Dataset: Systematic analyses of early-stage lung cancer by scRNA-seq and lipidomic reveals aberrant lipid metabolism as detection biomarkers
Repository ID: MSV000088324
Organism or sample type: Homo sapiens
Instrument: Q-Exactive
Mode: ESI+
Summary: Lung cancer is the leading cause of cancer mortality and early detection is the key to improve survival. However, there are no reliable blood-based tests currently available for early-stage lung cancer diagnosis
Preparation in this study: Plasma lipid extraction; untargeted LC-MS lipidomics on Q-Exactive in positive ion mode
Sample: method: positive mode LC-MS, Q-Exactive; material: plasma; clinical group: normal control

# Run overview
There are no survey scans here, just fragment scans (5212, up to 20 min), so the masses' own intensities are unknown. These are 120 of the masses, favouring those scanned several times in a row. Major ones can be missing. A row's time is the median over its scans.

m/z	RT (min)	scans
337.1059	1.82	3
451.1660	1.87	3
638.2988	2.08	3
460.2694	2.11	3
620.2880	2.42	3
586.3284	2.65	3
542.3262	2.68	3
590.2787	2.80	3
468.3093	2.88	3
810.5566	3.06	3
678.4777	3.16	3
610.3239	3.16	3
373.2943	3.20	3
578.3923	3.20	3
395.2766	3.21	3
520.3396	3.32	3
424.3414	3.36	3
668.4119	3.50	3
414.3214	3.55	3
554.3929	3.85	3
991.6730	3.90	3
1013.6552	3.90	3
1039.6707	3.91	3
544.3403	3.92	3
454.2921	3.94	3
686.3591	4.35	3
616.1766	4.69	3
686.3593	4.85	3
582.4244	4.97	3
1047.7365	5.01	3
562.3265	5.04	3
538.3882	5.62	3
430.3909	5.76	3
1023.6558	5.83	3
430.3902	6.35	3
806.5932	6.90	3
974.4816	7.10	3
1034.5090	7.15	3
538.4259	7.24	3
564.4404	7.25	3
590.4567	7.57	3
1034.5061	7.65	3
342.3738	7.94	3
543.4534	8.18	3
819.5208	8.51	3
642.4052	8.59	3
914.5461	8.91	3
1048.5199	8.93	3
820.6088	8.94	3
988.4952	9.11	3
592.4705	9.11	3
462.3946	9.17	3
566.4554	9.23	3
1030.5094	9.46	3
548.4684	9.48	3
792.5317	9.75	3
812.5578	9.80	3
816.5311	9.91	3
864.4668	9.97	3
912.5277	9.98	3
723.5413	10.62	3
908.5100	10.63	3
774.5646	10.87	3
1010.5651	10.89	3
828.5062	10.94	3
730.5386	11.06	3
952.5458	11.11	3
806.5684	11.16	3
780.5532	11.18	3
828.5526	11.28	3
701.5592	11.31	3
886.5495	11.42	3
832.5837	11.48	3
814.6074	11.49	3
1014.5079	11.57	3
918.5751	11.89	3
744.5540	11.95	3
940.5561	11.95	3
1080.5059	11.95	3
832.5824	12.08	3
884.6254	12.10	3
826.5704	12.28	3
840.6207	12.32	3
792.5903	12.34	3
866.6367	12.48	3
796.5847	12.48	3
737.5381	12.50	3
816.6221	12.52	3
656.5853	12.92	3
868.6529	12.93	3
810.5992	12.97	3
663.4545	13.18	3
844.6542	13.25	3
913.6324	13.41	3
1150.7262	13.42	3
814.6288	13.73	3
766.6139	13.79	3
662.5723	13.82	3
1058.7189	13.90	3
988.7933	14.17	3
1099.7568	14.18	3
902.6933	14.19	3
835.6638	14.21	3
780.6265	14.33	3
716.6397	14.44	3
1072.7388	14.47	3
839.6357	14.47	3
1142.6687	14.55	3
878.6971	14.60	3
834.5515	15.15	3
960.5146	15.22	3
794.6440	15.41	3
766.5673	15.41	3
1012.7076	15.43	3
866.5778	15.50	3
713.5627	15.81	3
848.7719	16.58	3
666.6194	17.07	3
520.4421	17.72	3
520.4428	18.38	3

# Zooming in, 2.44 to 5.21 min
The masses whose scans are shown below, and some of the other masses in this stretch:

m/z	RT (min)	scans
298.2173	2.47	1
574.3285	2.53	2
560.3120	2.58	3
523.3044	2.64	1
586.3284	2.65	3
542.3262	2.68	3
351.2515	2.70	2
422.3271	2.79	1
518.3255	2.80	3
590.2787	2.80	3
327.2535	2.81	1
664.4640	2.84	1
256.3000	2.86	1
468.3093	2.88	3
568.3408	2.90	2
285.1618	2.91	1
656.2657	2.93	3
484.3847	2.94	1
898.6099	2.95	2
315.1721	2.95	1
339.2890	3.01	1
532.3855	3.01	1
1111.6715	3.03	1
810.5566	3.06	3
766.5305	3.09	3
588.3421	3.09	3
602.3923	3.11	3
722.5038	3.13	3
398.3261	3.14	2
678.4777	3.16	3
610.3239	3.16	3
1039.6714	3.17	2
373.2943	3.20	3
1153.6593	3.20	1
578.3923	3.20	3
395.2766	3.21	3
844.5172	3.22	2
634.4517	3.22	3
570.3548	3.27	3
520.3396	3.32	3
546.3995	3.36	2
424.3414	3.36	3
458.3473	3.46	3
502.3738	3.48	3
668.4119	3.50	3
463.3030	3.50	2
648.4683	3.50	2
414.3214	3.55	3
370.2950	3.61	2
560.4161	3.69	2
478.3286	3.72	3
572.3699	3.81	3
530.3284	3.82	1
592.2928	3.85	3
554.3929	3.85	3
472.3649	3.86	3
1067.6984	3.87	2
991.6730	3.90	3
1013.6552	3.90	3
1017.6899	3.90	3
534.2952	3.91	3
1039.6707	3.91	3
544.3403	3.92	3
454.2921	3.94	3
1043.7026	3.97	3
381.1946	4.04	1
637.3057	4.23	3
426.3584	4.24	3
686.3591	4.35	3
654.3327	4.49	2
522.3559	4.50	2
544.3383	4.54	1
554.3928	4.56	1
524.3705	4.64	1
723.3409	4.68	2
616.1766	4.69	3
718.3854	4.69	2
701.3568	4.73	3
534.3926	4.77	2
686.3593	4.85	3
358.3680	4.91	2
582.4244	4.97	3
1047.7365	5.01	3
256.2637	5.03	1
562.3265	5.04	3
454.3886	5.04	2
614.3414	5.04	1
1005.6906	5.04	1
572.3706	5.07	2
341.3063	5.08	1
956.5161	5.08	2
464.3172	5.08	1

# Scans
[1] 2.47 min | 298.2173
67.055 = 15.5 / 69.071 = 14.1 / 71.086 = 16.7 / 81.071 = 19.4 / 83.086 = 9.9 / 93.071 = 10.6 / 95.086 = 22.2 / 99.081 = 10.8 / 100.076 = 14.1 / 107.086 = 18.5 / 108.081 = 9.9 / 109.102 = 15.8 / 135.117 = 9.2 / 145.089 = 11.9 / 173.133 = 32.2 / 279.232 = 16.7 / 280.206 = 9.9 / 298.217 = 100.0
Composition C20H28NO+; not identified further. (p = 0.98).
Peak assignments: 298.217 C20H28NO+ (precursor); 280.206 C20H26N+ (loss of H2O); 173.133 C13H17+ (loss of C7H11NO); 145.089 C10H11N+•; 135.117 C10H15+ (loss of C10H13NO); 109.102 C8H13+ (loss of C12H15NO); 108.081 C7H10N+ (loss of C13H18O); 107.086 C8H11+ (loss of C12H17NO); 100.076 C5H10NO+ (loss of C15H18); 99.081 C6H11O+ (loss of C14H17N); 95.086 C7H11+; 93.071 C7H9+; 83.086 C6H11+; 81.071 C6H9+; 71.086 C5H11+; 69.071 C5H9+; 67.055 C5H7+

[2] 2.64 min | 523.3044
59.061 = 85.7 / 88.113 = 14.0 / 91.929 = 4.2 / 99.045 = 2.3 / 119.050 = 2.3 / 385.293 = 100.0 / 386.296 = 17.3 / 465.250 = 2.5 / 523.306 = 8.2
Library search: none. No formula scored well. Low-mass fragments fit 88.113 C5H14N+, 59.061 C2H7N2+.

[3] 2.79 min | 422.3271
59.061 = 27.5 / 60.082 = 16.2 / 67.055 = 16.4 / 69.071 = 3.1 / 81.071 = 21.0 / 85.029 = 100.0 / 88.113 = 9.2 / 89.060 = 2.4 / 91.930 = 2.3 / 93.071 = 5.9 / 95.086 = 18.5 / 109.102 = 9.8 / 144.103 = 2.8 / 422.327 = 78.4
Composition C25H44NO4+; not identified further. (p = 1.00). Class: Fatty Acyls.
Peak assignments: 422.327 C25H44NO4+ (precursor); 109.102 C8H13+; 95.086 C7H11+; 93.071 C7H9+; 88.113 C5H14N+; 85.029 C4H5O2+; 81.071 C6H9+; 67.055 C5H7+; 60.082 C3H10N+

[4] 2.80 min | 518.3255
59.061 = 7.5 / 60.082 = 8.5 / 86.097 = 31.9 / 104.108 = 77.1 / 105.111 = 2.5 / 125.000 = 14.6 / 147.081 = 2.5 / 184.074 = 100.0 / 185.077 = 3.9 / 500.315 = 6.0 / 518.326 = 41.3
Level 3: LPC 18:3 | C26H48NO7P | [M+H]+. Double-bond position and branching are not determined.
Peak assignments: 518.326 C26H49NO7P+ (precursor); 500.315 C26H47NO6P+ (loss of H2O); 125.000 C2H6O4P+; 104.108 C5H14NO+; 86.097 C5H12N+; 60.082 C3H10N+

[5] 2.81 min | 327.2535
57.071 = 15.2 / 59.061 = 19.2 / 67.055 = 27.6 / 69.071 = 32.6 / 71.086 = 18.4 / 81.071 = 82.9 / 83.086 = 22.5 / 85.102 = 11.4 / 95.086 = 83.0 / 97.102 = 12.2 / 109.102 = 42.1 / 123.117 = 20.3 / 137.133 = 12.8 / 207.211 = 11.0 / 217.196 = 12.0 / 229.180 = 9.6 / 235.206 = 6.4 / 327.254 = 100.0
Ion C19H35O4+, likely [M+H]+ of C19H34O4; structure open. (p = 0.90).
Peak assignments: 327.254 C19H35O4+ (precursor); 235.206 C16H27O+ (loss of C3H8O3); 229.180 C13H25O3+ (loss of C6H10O); 217.196 C16H25+; 207.211 C15H27+ (loss of C4H8O4); 137.133 C10H17+ (loss of C9H18O4); 123.117 C9H15+; 109.102 C8H13+; 97.102 C7H13+; 95.086 C7H11+; 85.102 C6H13+; 83.086 C6H11+; 81.071 C6H9+; 71.086 C5H11+; 69.071 C5H9+; 67.055 C5H7+; 57.071 C4H9+

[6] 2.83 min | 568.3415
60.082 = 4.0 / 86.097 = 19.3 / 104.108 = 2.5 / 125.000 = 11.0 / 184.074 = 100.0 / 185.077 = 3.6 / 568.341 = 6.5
[M+H]+ of LPC 22:6, C30H50NO7P (rule-based lipid annotation).
Peak assignments: 568.341 C30H51NO7P+ (precursor); 125.000 C2H6O4P+; 86.097 C5H12N+

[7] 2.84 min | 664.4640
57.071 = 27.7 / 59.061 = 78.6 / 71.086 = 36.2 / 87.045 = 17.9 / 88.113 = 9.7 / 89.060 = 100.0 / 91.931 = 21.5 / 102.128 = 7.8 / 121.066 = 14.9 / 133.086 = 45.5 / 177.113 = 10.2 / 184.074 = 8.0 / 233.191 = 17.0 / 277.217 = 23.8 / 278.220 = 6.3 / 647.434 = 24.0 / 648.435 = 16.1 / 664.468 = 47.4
Ion C34H66NO11+, likely [M+NH4]+ of C34H62O11; structure open. (p = 0.98).
Peak assignments: 664.468 C34H66NO11+ (precursor); 648.435 C33H62NO11+ (loss of CH4); 277.217 C18H29O2+; 233.191 C16H25O+; 177.113 C8H17O4+; 133.086 C6H13O3+; 121.066 C8H9O+; 89.060 C4H9O2+; 87.045 C4H7O2+; 71.086 C5H11+; 57.071 C4H9+
Possible structures for C34H62O11 [M+NH4]+ (probability): Oxtoxynol-10, CC(C)(C)CC(C)(C)c1ccc(OCCOCCOCCOCCOCCOCCOCCOCCOCCOCCO)cc1: 0.47; CCCCCCCCc1ccc(OCCOCCOCCOCCOCCOCCOCCOCCOCCOCCO)cc1: 0.12; CCCCCC(C)(C)c1ccc(OCCOCCOCCOCCOCCOCCOCCOCCOCCOCCO)cc1: 0.04; something else: 0.37

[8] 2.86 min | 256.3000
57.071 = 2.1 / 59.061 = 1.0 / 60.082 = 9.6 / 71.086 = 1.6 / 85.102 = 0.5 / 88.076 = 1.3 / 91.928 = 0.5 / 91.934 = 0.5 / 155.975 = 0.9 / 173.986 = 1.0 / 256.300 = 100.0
Composition C17H38N+; not identified further. (p = 1.00). Class: Organonitrogen compounds.
Peak assignments: 256.300 C17H38N+ (precursor); 85.102 C6H13+ (loss of C11H25N); 71.086 C5H11+ (loss of C12H27N); 60.082 C3H10N+ (loss of C14H28); 57.071 C4H9+ (loss of C13H29N)

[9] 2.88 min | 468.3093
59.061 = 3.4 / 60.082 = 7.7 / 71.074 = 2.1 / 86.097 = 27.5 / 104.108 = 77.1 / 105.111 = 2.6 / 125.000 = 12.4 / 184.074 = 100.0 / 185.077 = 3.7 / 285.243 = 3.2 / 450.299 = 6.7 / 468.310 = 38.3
Level 3: LPC 14:0 | C22H46NO7P | [M+H]+.
Peak assignments: 468.310 C22H47NO7P+ (precursor); 450.299 C22H45NO6P+ (loss of H2O); 125.000 C2H6O4P+; 104.108 C5H14NO+; 86.097 C5H12N+; 60.082 C3H10N+

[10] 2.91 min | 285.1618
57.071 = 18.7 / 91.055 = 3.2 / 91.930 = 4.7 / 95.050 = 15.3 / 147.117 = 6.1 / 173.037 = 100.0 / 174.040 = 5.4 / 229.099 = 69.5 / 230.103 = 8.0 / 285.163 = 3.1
Ion C15H26O3P+, likely [M+H]+ of C15H25O3P; structure open. (p = 0.98). Class: Benzene and substituted derivatives.
Peak assignments: 285.163 C15H26O3P+ (precursor); 229.099 C11H18O3P+ (loss of C4H8); 173.037 C7H10O3P+ (loss of C8H16); 147.117 C11H15+ (loss of C4H11O3P); 57.071 C4H9+
Possible structures for C15H25O3P [M+H]+ (probability): (2,4-ditert-butylphenoxy)-methylphosphinic acid, CC(C)(C)c1ccc(OP(C)(=O)O)c(C(C)(C)C)c1: 0.32; (2,4-ditert-butylphenyl) methyl hydrogen phosphite, COP(O)Oc1ccc(C(C)(C)C)cc1C(C)(C)C: 0.18; something else: 0.50

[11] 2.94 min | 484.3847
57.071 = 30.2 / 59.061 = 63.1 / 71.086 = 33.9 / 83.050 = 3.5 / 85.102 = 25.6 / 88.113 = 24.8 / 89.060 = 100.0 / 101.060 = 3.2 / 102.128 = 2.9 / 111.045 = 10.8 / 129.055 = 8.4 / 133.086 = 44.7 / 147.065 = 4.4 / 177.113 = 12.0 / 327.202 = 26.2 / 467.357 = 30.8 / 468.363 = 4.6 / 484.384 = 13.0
Composition C24H54NO8+; not identified further. (p = 1.00). Class: Organooxygen compounds.
Peak assignments: 484.384 C24H54NO8+ (precursor); 327.202 C14H31O8+ (loss of C10H23N); 177.113 C8H17O4+; 147.065 C6H11O4+; 133.086 C6H13O3+; 129.055 C6H9O3+; 111.045 C6H7O2+; 89.060 C4H9O2+; 85.102 C6H13+; 71.086 C5H11+; 57.071 C4H9+

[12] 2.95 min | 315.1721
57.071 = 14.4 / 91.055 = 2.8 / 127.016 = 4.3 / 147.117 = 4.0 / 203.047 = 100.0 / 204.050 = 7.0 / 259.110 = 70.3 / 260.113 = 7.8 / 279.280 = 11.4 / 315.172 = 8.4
Ion C16H28O4P+, likely [M+H]+ of C16H27O4P; structure open. (p = 1.00). Class: Organic phosphoric acids and derivatives.
Peak assignments: 315.172 C16H28O4P+ (precursor); 259.110 C12H20O4P+ (loss of C4H8); 203.047 C8H12O4P+ (loss of C8H16); 147.117 C11H15+ (loss of C5H13O4P); 127.016 C2H8O4P+ (loss of C14H20); 57.071 C4H9+
Possible structures for C16H27O4P [M+H]+ (probability): COP(=O)(OC)Oc1ccc(C(C)(C)C)cc1C(C)(C)C (in silico): 0.19; something else: 0.81

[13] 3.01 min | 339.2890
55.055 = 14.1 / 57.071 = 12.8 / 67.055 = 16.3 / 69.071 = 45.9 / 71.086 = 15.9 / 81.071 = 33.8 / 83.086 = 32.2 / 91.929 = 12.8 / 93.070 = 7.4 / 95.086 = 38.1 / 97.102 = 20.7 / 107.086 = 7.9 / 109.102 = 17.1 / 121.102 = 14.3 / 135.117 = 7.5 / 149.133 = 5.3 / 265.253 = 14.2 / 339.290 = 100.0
Composition C21H39O3+; not identified further. (p = 1.00). Class: Glycerolipids.
Peak assignments: 339.290 C21H39O3+ (precursor); 265.253 C18H33O+ (loss of C3H6O2); 149.133 C11H17+ (loss of C10H22O3); 135.117 C10H15+; 121.102 C9H13+; 109.102 C8H13+; 107.086 C8H11+; 97.102 C7H13+; 95.086 C7H11+; 93.070 C7H9+; 83.086 C6H11+; 81.071 C6H9+; 71.086 C5H11+; 69.071 C5H9+; 67.055 C5H7+; 57.071 C4H9+; 55.055 C4H7+

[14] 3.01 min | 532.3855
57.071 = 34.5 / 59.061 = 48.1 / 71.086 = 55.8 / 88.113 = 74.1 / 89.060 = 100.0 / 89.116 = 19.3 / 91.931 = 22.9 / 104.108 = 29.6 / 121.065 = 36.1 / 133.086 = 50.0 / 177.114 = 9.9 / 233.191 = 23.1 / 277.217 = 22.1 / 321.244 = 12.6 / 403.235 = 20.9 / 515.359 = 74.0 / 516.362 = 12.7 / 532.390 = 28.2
Composition C28H54NO8+; not identified further. (p = 0.99). Class: Benzene and substituted derivatives.
Peak assignments: 532.390 C28H54NO8+ (precursor); 515.359 C28H51O8+ (loss of NH3); 403.235 C20H35O8+ (loss of C8H19N); 277.217 C18H29O2+; 233.191 C16H25O+; 121.065 C8H9O+; 71.086 C5H11+; 57.071 C4H9+

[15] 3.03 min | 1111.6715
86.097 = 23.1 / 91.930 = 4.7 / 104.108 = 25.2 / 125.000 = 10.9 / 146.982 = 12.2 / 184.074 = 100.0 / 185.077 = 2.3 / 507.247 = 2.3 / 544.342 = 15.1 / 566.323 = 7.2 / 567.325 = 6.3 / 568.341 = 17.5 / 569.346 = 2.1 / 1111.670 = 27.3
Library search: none. No formula scored well. Low-mass fragments fit 104.108 C5H14NO+, 86.097 C5H12N+. Commonly read as 104.108 (choline), though other structures fit.

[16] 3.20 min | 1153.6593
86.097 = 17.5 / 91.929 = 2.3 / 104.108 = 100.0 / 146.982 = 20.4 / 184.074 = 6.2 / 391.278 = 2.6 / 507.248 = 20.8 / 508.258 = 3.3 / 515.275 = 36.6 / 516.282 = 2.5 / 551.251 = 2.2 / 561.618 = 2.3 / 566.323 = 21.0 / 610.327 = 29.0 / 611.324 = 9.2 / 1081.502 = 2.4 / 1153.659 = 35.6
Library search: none. No formula scored well. Low-mass fragments fit 104.108 C5H14NO+, 86.097 C5H12N+. Commonly read as 104.108 (choline), though other structures fit.

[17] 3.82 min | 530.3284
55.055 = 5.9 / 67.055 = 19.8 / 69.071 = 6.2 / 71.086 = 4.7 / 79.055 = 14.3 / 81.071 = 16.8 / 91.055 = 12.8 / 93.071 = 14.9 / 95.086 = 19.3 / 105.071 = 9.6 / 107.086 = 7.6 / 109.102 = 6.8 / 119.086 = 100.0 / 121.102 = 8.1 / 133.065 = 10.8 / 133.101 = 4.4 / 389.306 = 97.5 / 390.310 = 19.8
Composition C27H49NO7P+; not identified further. (p = 0.99). Class: Glycerophospholipids.
Peak assignments: 389.306 C25H41O3+ (loss of C2H8NO4P); 133.101 C10H13+; 133.065 C9H9O+; 121.102 C9H13+; 119.086 C9H11+; 109.102 C8H13+; 107.086 C8H11+; 105.071 C8H9+; 95.086 C7H11+; 93.071 C7H9+; 91.055 C7H7+; 81.071 C6H9+; 79.055 C6H7+; 71.086 C5H11+; 69.071 C5H9+; 67.055 C5H7+; 55.055 C4H7+

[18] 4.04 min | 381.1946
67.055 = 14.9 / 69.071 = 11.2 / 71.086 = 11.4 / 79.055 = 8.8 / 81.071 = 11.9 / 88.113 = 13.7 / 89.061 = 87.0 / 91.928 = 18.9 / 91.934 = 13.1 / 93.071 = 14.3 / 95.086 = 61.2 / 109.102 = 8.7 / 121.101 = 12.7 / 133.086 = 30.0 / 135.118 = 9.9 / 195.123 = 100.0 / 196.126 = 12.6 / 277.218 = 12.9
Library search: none. No formula scored well. Low-mass fragments fit 135.118 C10H15+, 109.102 C8H13+, 95.086 C7H11+, 93.071 C7H9+, 89.061 C4H9O2+, 88.113 C5H14N+, 81.071 C6H9+, 79.055 C6H7+, 71.086 C5H11+, 69.071 C5H9+, 67.055 C5H7+. Commonly read as 89.061 (polyethylene glycol unit), though other structures fit.

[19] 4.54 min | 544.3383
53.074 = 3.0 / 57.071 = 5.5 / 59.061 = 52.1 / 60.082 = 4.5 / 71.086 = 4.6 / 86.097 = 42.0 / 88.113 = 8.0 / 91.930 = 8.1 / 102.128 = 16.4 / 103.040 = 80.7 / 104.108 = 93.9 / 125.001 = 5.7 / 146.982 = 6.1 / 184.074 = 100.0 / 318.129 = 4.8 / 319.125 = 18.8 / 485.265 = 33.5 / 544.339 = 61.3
Composition C28H51NO7P+; not identified further. (p = 0.94). Class: Glycerophospholipids. This scan alone may not settle the call.
Peak assignments: 544.339 C28H51NO7P+ (precursor); 125.001 C2H6O4P+; 104.108 C5H14NO+; 103.040 C4H7O3+; 102.128 C6H16N+; 88.113 C5H14N+; 86.097 C5H12N+; 71.086 C5H11+; 60.082 C3H10N+; 57.071 C4H9+

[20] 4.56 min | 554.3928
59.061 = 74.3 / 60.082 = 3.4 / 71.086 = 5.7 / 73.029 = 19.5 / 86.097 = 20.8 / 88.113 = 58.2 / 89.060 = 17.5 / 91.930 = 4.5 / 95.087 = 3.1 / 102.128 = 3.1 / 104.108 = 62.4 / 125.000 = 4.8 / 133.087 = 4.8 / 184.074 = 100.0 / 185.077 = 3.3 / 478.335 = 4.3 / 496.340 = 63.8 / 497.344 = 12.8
Ion formula probably C26H57N3O7P+. (p = 0.72).
Peak assignments: 496.340 C24H51NO7P+ (loss of C2H6N2); 478.335 C24H49NO6P+ (loss of C2H8N2O); 125.000 C2H6O4P+; 104.108 C5H14NO+; 88.113 C5H14N+; 86.097 C5H12N+; 73.029 C3H5O2+; 71.086 C5H11+; 59.061 C2H7N2+

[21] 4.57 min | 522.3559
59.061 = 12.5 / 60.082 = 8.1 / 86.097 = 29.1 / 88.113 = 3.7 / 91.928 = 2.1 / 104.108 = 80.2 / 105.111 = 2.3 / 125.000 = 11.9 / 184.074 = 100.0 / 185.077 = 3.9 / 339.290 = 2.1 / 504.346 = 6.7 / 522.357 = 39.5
Lipid: LPC 18:1 (C26H52NO7P, [M+H]+). The chain is known only by its carbons and double bonds.
Peak assignments: 522.357 C26H53NO7P+ (precursor); 504.346 C26H51NO6P+ (loss of H2O); 125.000 C2H6O4P+; 104.108 C5H14NO+; 86.097 C5H12N+; 60.082 C3H10N+

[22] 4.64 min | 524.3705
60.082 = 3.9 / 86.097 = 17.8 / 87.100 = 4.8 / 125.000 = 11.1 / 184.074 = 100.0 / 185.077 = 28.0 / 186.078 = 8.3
Composition C26H55NO7P+; not identified further. (p = 1.00). Class: Glycerophospholipids.
Peak assignments: 125.000 C2H6O4P+; 86.097 C5H12N+

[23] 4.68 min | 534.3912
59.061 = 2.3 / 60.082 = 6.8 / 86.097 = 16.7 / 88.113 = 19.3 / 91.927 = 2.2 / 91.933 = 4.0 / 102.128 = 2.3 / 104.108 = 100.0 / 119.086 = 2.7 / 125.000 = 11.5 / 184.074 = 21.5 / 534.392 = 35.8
Composition C28H57NO6P+; not identified further. (p = 0.99). Class: Glycerophospholipids.
Peak assignments: 534.392 C28H57NO6P+ (precursor); 125.000 C2H6O4P+; 104.108 C5H14NO+; 88.113 C5H14N+; 86.097 C5H12N+; 60.082 C3H10N+

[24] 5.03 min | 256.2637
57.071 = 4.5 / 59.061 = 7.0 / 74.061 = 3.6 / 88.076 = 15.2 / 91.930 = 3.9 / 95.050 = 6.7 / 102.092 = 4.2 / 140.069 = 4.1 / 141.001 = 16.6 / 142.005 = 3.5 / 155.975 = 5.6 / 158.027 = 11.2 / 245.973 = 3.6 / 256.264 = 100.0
Ion C16H34NO+, likely [M+H]+ of C16H33NO; structure open.

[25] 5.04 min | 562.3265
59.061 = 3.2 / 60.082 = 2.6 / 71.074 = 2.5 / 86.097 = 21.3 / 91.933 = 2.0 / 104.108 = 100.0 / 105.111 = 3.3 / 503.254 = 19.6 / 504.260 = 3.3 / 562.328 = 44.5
A weak lead: LPC 18:0, C26H54NO7P, [M+K]+. (p = 0.56).
Peak assignments: 562.328 C26H54KNO7P+ (precursor); 503.254 C23H45KO7P+ (loss of C3H9N); 104.108 C5H14NO+; 86.097 C5H12N+

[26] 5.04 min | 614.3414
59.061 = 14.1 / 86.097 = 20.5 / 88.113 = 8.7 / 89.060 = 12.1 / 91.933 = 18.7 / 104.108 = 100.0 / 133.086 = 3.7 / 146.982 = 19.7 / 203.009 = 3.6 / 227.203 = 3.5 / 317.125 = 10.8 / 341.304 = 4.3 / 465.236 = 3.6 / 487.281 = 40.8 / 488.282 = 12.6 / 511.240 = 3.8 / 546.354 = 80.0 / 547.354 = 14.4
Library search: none. No formula scored well. Low-mass fragments fit 104.108 C5H14NO+, 89.060 C4H9O2+, 88.113 C5H14N+, 86.097 C5H12N+, 59.061 C2H7N2+. Commonly read as 104.108 (choline), though other structures fit.

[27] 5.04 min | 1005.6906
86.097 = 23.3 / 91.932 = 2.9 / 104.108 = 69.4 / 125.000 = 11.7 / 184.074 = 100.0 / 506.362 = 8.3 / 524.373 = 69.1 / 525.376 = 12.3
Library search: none. No formula scored well. Low-mass fragments fit 104.108 C5H14NO+, 86.097 C5H12N+. Commonly read as 104.108 (choline), though other structures fit.

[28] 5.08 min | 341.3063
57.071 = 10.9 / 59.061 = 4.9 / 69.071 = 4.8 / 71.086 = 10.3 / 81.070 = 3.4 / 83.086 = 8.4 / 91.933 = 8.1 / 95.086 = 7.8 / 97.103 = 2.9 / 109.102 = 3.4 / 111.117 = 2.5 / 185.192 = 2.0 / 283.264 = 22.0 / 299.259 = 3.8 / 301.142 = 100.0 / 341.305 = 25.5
Composition C21H41O3+; not identified further. Much of the strong signal is not assigned to this ion.

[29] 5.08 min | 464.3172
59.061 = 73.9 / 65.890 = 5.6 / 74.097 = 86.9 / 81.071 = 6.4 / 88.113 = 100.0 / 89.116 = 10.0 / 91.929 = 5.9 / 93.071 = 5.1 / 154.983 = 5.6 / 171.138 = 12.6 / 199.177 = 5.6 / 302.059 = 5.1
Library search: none. No formula scored well. Low-mass fragments fit 93.071 C7H9+, 88.113 C5H14N+, 81.071 C6H9+, 74.097 C4H12N+, 59.061 C2H7N2+.

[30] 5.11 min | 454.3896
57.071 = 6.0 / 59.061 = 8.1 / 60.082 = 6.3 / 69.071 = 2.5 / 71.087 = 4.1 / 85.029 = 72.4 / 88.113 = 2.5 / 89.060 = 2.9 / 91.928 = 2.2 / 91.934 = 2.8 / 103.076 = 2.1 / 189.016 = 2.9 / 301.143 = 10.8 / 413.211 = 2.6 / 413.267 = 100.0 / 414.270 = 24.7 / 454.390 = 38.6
Ion formula probably C27H52NO4+. Much of the strong signal is not assigned to this ion.

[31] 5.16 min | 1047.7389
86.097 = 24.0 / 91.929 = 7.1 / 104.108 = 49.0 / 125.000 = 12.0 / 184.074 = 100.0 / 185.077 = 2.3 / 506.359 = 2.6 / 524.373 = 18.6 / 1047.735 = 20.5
Elutes with scan 25, and the two masses fit one molecule, C26H54NO7P, as [M+K]+ there and [2M+H]+ here. So this ion is probably C52H109N2O14P2+.
Peak assignments: 1047.735 C52H109N2O14P2+ (precursor); 125.000 C2H6O4P+; 104.108 C5H14NO+; 86.097 C5H12N+

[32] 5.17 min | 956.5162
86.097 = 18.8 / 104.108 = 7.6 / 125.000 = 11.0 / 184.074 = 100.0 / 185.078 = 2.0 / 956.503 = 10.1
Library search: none. No formula scored well. Low-mass fragments fit 104.108 C5H14NO+, 86.097 C5H12N+.

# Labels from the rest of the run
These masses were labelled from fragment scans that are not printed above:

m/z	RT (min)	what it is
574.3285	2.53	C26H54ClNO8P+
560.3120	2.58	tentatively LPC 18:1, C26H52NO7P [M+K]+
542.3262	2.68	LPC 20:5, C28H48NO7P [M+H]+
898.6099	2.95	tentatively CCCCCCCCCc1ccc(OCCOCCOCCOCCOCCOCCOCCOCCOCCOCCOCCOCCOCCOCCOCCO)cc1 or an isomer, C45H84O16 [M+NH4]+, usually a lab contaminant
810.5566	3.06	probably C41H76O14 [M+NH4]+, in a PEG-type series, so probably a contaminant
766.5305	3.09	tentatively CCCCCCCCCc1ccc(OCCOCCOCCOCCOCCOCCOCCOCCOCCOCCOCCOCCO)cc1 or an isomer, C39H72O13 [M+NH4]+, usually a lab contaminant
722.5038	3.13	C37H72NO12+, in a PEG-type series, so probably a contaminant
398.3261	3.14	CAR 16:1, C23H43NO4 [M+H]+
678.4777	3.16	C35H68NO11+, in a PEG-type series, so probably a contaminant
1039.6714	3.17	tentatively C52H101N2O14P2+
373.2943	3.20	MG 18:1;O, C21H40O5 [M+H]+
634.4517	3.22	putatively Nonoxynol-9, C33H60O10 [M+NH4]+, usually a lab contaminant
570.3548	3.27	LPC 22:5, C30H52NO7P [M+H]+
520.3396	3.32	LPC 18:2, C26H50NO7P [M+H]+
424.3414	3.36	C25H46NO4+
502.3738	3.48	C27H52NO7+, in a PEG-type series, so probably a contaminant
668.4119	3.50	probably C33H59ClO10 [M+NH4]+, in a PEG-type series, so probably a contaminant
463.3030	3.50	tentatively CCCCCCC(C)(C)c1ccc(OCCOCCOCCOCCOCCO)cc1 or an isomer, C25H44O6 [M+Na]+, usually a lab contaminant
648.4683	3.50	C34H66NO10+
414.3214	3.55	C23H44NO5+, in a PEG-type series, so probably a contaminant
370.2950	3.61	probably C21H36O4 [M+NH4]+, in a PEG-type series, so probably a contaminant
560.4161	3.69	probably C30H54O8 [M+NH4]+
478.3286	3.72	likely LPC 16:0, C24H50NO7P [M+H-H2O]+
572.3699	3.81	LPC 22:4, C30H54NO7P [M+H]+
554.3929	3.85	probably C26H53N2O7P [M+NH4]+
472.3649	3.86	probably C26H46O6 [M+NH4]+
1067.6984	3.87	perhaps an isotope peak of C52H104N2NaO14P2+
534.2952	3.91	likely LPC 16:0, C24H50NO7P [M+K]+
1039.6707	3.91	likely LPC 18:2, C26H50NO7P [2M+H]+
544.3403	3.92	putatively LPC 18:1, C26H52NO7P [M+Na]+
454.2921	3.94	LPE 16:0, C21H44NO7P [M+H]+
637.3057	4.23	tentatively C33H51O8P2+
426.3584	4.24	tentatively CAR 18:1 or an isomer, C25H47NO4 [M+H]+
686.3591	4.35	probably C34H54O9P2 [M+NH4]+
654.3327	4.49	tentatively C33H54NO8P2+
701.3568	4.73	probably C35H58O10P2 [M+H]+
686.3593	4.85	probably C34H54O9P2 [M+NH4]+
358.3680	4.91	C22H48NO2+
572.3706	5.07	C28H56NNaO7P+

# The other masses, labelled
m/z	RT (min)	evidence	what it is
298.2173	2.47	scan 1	C20H28NO+
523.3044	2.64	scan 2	no label
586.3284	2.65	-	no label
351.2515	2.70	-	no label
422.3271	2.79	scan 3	C25H44NO4+
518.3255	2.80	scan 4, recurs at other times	LPC 18:3, C26H48NO7P [M+H]+ (perhaps background, or a peak's tail)
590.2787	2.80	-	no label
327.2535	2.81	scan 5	probably C19H34O4 [M+H]+
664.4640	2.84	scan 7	probably C34H62O11 [M+NH4]+
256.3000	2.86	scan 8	C17H38N+
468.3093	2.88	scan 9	LPC 14:0, C22H46NO7P [M+H]+
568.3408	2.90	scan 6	LPC 22:6, C30H50NO7P [M+H]+
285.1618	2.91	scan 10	probably C15H25O3P [M+H]+
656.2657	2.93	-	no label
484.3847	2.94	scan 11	C24H54NO8+
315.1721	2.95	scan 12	probably C16H27O4P [M+H]+
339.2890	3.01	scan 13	C21H39O3+
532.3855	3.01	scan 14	C28H54NO8+
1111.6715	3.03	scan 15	no label
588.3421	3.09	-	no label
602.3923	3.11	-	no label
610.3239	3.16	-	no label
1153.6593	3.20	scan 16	no label
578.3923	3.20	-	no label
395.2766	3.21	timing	probably [M+Na]+ of the molecule that gives 373.2943 (MG 18:1;O)
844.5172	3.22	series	likely an ethoxylated polymer, one of a series with steps of C2H4O
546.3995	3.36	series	likely an ethoxylated polymer, one of a series with steps of C2H4O
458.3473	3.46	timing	probably [M+NH4]+ of the molecule that gives 463.3030 (tentatively CCCCCCC(C)(C)c1ccc(OCCOCCOCCOCCOCCO)cc1 or an isomer), usually a lab contaminant
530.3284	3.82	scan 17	C27H49NO7P+
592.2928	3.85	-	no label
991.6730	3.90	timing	probably [2M+H]+ of the molecule that gives 534.2952 (likely LPC 16:0)
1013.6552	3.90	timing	probably [2M+Na]+ of the molecule that gives 534.2952 (likely LPC 16:0)
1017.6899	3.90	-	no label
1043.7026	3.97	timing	probably [2M+H]+ of the molecule that gives 544.3403 (putatively LPC 18:1)
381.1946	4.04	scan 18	no label
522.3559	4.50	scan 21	LPC 18:1, C26H52NO7P [M+H]+
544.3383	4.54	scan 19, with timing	probably C28H51NO7P+, though it may just be [M+Na]+ of the molecule that gives 522.3559 (LPC 18:1)
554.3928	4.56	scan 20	tentatively C26H57N3O7P+
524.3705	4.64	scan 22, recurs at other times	C26H55NO7P+ (perhaps background, or a peak's tail)
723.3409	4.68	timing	probably [M+Na]+ of the molecule that gives 701.3568 (C35H58O10P2)
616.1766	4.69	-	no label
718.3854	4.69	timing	probably [M+NH4]+ of the molecule that gives 701.3568 (C35H58O10P2)
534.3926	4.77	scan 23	C28H57NO6P+
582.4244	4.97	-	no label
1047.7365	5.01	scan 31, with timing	probably [2M+H]+ of the molecule that gives 562.3265 (tentatively LPC 18:0)
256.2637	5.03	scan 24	probably C16H33NO [M+H]+
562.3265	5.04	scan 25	tentatively LPC 18:0, C26H54NO7P [M+K]+
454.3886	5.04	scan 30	tentatively C27H52NO4+ (the spectrum may be mixed)
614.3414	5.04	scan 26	no label
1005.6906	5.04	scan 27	no label
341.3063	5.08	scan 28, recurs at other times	probably C21H41O3+ (the spectrum may be mixed) (perhaps background, or a peak's tail)
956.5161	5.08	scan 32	no label
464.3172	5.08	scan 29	no label

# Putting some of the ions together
- At 3.20 min, 2 masses probably come from one molecule, MG 18:1;O (C21H40O5): 373.2943 [M+H]+ and 395.2766 [M+Na]+.
- At 3.50 min, 2 masses probably come from one molecule, tentatively CCCCCCC(C)(C)c1ccc(OCCOCCOCCOCCOCCO)cc1 or an isomer (C25H44O6), usually a lab contaminant: 463.3030 [M+Na]+ and 458.3473 [M+NH4]+.
- At 3.91 min, 3 masses probably come from one molecule, likely LPC 16:0 (C24H50NO7P): 534.2952 [M+K]+, 991.6730 [2M+H]+ and 1013.6552 [2M+Na]+.
- At 3.92 min, 2 masses probably come from one molecule, putatively LPC 18:1 (C26H52NO7P): 544.3403 [M+Na]+ and 1043.7026 [2M+H]+.
- At 4.73 min, 3 masses probably come from one molecule, C35H58O10P2: 701.3568 [M+H]+, 723.3409 [M+Na]+ and 718.3854 [M+NH4]+.
- At 5.04 min, 2 masses probably come from one molecule, tentatively LPC 18:0 (C26H54NO7P): 562.3265 [M+K]+ and 1047.7365 [2M+H]+.